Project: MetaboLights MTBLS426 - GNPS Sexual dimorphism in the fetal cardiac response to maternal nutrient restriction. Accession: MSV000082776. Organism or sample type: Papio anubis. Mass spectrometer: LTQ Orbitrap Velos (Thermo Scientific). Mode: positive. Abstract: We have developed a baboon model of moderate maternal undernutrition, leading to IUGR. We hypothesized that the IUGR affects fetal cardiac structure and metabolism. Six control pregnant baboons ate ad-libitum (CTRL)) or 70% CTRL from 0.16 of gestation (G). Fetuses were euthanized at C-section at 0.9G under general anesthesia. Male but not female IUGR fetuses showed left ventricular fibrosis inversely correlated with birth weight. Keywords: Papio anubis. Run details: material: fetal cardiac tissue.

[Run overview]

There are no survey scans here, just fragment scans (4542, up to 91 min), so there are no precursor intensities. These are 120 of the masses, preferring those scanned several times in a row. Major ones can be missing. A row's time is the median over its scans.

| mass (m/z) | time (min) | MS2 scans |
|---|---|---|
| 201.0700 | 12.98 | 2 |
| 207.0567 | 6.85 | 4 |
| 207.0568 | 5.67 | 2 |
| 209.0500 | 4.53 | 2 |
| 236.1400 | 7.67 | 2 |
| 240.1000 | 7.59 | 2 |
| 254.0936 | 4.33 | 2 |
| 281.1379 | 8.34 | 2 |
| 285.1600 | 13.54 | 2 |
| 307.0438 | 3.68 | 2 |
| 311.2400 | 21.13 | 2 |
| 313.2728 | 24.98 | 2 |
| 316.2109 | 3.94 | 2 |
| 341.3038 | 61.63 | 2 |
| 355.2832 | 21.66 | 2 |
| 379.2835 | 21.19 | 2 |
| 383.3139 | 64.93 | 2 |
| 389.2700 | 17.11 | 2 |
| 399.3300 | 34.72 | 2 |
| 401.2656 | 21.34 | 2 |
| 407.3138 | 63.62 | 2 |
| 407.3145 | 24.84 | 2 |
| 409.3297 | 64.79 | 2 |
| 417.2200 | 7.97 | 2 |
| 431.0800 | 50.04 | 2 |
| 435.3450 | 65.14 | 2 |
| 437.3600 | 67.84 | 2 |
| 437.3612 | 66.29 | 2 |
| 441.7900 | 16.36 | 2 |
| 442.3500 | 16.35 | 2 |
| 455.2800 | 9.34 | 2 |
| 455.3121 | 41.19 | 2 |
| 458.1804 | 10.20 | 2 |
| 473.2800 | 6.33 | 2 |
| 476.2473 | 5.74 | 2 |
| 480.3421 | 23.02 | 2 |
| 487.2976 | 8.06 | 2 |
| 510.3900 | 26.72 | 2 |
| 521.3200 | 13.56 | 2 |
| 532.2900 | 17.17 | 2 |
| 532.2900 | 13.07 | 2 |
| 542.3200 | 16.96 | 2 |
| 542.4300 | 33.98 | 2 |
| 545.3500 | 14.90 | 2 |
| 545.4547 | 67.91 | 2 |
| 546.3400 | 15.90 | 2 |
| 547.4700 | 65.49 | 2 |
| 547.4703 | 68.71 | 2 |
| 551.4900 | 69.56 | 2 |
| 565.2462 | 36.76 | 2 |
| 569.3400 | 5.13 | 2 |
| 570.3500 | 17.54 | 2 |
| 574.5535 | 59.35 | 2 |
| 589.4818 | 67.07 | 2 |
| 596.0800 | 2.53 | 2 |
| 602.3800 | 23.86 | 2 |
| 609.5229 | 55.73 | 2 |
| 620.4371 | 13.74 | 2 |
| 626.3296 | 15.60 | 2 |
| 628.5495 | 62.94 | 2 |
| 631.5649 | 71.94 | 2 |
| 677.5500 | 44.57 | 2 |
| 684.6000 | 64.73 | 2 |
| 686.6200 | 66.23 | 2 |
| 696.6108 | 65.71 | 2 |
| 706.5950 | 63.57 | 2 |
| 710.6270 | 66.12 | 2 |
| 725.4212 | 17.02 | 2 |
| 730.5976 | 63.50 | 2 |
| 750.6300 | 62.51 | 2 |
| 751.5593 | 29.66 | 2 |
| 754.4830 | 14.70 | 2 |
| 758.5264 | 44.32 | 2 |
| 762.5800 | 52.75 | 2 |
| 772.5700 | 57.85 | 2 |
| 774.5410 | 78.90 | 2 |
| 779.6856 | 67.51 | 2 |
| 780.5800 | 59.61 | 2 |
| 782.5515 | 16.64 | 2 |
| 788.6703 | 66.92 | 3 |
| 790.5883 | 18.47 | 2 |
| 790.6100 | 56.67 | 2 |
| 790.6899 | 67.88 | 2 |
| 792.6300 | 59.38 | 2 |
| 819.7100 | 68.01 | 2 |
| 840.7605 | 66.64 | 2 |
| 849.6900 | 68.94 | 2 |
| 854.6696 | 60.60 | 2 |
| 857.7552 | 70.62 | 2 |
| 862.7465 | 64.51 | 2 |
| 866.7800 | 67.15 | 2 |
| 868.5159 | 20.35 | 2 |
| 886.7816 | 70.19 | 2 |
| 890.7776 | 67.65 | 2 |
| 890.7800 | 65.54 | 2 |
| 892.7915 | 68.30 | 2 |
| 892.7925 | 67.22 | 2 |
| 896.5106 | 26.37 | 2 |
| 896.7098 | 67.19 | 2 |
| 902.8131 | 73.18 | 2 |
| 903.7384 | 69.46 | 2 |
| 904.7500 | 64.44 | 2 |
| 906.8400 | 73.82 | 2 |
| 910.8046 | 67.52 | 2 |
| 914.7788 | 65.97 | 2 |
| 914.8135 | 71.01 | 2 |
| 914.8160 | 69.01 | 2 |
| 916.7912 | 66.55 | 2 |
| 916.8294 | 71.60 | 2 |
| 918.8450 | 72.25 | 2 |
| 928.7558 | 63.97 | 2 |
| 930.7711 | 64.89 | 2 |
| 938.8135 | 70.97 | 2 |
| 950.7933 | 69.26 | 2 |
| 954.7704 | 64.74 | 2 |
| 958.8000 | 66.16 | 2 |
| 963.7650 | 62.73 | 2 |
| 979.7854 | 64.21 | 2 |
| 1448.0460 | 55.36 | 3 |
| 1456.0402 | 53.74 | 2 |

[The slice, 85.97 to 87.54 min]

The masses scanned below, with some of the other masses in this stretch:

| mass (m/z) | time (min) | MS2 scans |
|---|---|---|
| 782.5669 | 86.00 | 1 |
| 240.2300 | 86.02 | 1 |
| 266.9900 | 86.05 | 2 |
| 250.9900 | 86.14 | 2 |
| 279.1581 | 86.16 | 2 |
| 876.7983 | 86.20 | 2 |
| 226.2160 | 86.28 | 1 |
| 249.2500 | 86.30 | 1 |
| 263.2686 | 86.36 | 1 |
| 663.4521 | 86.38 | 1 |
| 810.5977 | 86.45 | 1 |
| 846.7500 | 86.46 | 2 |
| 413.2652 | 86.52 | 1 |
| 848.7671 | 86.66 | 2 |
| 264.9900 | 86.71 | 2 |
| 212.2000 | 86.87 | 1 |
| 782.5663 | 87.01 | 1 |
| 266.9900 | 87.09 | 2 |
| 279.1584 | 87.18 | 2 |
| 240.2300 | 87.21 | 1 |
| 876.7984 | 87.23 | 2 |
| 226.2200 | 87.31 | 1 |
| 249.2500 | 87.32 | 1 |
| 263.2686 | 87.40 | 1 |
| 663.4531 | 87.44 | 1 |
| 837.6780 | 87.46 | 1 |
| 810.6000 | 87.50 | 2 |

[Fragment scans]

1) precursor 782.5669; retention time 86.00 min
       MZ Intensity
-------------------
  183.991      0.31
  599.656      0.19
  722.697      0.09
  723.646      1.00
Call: Ion formula probably C44H81NO8P+. Much of the strong signal is not assigned to this ion.

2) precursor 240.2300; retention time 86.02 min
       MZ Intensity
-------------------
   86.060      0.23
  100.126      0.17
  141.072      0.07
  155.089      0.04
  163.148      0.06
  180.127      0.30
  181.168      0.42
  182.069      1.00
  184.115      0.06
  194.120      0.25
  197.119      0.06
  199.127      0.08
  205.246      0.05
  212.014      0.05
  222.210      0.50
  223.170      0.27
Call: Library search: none. No confident formula.

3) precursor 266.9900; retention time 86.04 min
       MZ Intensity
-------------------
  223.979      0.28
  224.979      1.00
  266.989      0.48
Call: Likely inorganic or metal-containing ion. Confidence 0.80.

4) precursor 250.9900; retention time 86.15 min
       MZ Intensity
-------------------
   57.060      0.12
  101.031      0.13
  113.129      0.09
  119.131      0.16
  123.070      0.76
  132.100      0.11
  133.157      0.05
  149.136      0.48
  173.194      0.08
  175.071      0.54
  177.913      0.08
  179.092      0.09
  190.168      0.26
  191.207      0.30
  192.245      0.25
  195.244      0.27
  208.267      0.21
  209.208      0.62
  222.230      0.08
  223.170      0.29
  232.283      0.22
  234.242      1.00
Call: Likely inorganic or metal-containing ion. This scan alone may not settle the call. Confidence 0.78.

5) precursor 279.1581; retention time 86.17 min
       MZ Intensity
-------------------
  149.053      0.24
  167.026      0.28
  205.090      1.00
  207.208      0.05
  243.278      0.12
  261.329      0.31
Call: Ion formula probably C16H23O4+. Much of the strong signal is not assigned to this ion.

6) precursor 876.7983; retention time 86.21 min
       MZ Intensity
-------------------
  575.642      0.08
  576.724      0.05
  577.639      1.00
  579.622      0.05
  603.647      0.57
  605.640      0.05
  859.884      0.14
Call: The ion is C55H106NO6+. This scan alone may not settle the call.

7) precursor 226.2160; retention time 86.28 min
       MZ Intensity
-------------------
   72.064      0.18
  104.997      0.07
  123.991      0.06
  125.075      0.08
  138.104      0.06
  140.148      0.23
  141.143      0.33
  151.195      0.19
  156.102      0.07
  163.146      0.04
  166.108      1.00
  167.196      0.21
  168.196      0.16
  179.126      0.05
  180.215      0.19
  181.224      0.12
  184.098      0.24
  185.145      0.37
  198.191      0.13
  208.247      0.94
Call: Ion formula probably C14H28NO+. Another ion of the same compound would help confirm this. Much of the strong signal is not assigned to this ion.

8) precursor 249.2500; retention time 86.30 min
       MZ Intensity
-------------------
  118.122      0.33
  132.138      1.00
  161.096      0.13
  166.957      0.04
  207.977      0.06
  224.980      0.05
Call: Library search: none. No confident formula.

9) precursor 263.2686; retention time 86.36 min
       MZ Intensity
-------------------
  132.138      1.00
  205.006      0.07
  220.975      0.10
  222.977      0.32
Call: Ion formula probably C14H35N2O2+. Confidence 0.81.
Assigned peaks:
- 132.138 C7H18NO+

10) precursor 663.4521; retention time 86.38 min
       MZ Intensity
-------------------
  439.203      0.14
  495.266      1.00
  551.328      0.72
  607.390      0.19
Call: [M+H]+ of C42H63O4P, probably Tris(2,4-di-tert-butylphenyl)phosphate, CC(C)(C)c1ccc(OP(=O)(Oc2ccc(C(C)(C)C)cc2C(C)(C)C)Oc2ccc(C(C)(C)C)cc2C(C)(C)C)c(C(C)(C)C)c1. Confidence 0.80. Likely class: Organic phosphoric acids and derivatives.
Possible structures for C42H63O4P [M+H]+ (probability):
- Tris(2,4-di-tert-butylphenyl)phosphate, CC(C)(C)c1ccc(OP(=O)(Oc2ccc(C(C)(C)C)cc2C(C)(C)C)Oc2ccc(C(C)(C)C)cc2C(C)(C)C)c(C(C)(C)C)c1: 0.80
- tris(3,5-ditert-butylphenyl) phosphate, CC(C)(C)c1cc(OP(=O)(Oc2cc(C(C)(C)C)cc(C(C)(C)C)c2)Oc2cc(C(C)(C)C)cc(C(C)(C)C)c2)cc(C(C)(C)C)c1: 0.04
- none of these: 0.16
Assigned peaks:
- 439.203 C26H32O4P+
- 495.266 C30H40O4P+
- 551.328 C34H48O4P+
- 607.390 C38H56O4P+ (loss of C4H8)

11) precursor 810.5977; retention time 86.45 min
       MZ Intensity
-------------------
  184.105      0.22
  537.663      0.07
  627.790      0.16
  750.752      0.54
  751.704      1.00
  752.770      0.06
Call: Ion formula probably C46H85NO8P+. This scan alone may not settle the call. Much of the strong signal is not assigned to this ion.

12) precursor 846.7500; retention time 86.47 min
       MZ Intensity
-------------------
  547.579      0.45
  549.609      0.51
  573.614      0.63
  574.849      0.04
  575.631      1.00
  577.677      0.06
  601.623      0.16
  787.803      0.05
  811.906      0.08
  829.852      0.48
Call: The ion is C53H100NO6+. This scan alone may not settle the call.

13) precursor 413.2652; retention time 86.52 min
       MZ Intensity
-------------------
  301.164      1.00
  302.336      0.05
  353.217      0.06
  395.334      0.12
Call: Ion formula probably C24H38NaO4+. This scan alone may not settle the call. Much of the strong signal is not assigned to this ion.

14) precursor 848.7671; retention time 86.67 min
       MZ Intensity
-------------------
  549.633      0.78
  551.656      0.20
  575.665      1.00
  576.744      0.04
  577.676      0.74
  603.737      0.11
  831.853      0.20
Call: Ion formula probably C53H102NO6+.

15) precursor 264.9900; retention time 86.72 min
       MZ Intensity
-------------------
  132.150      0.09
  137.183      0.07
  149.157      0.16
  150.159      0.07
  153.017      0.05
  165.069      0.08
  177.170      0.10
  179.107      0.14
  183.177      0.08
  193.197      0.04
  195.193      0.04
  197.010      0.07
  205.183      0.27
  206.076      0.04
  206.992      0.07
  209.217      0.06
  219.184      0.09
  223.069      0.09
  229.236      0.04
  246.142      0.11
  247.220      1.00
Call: Likely inorganic or metal-containing ion. This scan alone may not settle the call. Confidence 0.78.

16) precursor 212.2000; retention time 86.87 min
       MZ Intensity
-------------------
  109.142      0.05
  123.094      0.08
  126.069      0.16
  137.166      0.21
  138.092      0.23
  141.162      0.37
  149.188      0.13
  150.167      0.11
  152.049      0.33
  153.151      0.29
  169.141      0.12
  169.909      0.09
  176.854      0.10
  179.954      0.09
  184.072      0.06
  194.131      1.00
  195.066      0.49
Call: Ion formula probably C13H26NO+. Much of the strong signal is not assigned to this ion.

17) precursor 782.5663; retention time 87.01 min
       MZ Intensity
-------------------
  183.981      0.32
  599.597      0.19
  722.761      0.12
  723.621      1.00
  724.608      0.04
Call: Ion formula probably C44H81NO8P+. Much of the strong signal is not assigned to this ion.

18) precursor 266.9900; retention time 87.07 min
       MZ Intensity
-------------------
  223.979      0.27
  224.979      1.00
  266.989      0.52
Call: Likely inorganic or metal-containing ion. Confidence 0.80.

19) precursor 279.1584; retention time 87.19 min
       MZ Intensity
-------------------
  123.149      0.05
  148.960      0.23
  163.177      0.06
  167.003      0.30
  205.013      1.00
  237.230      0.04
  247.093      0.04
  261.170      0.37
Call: The ion is C16H23O4+. This scan alone may not settle the call. Much of the strong signal is not assigned to this ion.

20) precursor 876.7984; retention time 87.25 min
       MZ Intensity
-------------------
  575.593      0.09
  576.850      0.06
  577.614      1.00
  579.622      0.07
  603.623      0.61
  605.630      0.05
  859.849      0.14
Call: The ion is C55H106NO6+. Confidence 0.98. Likely class: Glycerolipids. This scan alone may not settle the call.

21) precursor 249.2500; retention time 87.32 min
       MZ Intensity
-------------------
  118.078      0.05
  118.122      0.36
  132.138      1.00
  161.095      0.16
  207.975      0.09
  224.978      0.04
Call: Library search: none. No confident formula.

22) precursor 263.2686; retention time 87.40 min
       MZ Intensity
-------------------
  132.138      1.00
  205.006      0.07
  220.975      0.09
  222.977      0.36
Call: Ion formula probably C14H35N2O2+. Confidence 0.81.
Assigned peaks:
- 132.138 C7H18NO+

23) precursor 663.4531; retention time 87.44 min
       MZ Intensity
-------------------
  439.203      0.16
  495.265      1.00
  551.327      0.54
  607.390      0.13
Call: [M+H]+ of C42H63O4P, probably Tris(2,4-di-tert-butylphenyl)phosphate, CC(C)(C)c1ccc(OP(=O)(Oc2ccc(C(C)(C)C)cc2C(C)(C)C)Oc2ccc(C(C)(C)C)cc2C(C)(C)C)c(C(C)(C)C)c1. Confidence 0.80. Likely class: Organic phosphoric acids and derivatives.
Possible structures for C42H63O4P [M+H]+ (probability):
- Tris(2,4-di-tert-butylphenyl)phosphate, CC(C)(C)c1ccc(OP(=O)(Oc2ccc(C(C)(C)C)cc2C(C)(C)C)Oc2ccc(C(C)(C)C)cc2C(C)(C)C)c(C(C)(C)C)c1: 0.80
- tris(3,5-ditert-butylphenyl) phosphate, CC(C)(C)c1cc(OP(=O)(Oc2cc(C(C)(C)C)cc(C(C)(C)C)c2)Oc2cc(C(C)(C)C)cc(C(C)(C)C)c2)cc(C(C)(C)C)c1: 0.04
- none of these: 0.16
Assigned peaks:
- 439.203 C26H32O4P+
- 495.265 C30H40O4P+
- 551.327 C34H48O4P+
- 607.390 C38H56O4P+ (loss of C4H8)

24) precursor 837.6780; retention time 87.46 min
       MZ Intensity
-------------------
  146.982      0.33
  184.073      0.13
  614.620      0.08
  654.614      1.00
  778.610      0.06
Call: Probably SM 42:1;O2, C47H95N2O6P, as [M+Na]+. Confidence 0.81.
Assigned peaks:
- 146.982 C2H5NaO4P+
- 778.610 C44H86NNaO6P+ (loss of C3H9N)

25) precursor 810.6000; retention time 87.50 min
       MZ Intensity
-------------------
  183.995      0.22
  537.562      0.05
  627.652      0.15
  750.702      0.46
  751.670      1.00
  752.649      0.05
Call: Ion formula probably C46H85NO8P+. Much of the strong signal is not assigned to this ion.

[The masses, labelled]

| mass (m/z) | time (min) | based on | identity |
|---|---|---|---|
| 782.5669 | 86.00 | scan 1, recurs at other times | tentatively C44H81NO8P+ (the spectrum may be mixed) (perhaps background, or a peak's tail) |
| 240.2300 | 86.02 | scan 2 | unlabelled |
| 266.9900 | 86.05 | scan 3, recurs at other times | probably an inorganic or metal-containing ion (perhaps background, or a peak's tail) |
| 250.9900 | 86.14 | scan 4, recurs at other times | probably an inorganic or metal-containing ion (perhaps background, or a peak's tail) |
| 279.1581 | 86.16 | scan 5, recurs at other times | tentatively C16H23O4+ (the spectrum may be mixed) (perhaps background, or a peak's tail) |
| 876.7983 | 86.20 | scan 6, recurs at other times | probably C55H106NO6+ (perhaps background, or a peak's tail) |
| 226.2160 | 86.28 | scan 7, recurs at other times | tentatively C14H28NO+ (the spectrum may be mixed) (perhaps background, or a peak's tail) |
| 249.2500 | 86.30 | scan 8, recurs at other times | unlabelled (perhaps background, or a peak's tail) |
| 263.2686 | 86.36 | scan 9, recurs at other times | tentatively C14H35N2O2+ (perhaps background, or a peak's tail) |
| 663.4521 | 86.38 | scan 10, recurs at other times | likely Tris(2,4-di-tert-butylphenyl)phosphate, C42H63O4P [M+H]+, usually a lab contaminant (perhaps background, or a peak's tail) |
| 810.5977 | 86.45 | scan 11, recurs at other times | tentatively C46H85NO8P+ (the spectrum may be mixed) (perhaps background, or a peak's tail) |
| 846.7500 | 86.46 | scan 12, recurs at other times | probably C53H100NO6+ (perhaps background, or a peak's tail) |
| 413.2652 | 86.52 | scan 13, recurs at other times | tentatively C24H38NaO4+ (the spectrum may be mixed) (perhaps background, or a peak's tail) |
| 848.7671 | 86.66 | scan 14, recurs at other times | tentatively C53H102NO6+ (perhaps background, or a peak's tail) |
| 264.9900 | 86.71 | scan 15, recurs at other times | probably an inorganic or metal-containing ion (perhaps background, or a peak's tail) |
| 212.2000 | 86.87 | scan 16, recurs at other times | tentatively C13H26NO+ (the spectrum may be mixed) (perhaps background, or a peak's tail) |
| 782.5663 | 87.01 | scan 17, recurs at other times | tentatively C44H81NO8P+ (the spectrum may be mixed) (perhaps background, or a peak's tail) |
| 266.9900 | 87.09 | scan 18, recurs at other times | probably an inorganic or metal-containing ion (perhaps background, or a peak's tail) |
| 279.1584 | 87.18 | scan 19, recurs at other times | probably C16H23O4+ (the spectrum may be mixed) (perhaps background, or a peak's tail) |
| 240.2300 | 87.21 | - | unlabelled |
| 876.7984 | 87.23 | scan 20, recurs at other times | probably C55H106NO6+ (perhaps background, or a peak's tail) |
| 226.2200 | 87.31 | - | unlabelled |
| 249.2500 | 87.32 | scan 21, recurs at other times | unlabelled (perhaps background, or a peak's tail) |
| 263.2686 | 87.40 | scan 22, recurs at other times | tentatively C14H35N2O2+ (perhaps background, or a peak's tail) |
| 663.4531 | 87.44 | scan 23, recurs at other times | likely Tris(2,4-di-tert-butylphenyl)phosphate, C42H63O4P [M+H]+, usually a lab contaminant (perhaps background, or a peak's tail) |
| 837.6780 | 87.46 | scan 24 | likely SM 42:1;O2, C47H95N2O6P [M+Na]+ |
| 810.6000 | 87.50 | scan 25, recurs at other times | tentatively C46H85NO8P+ (the spectrum may be mixed) (perhaps background, or a peak's tail) |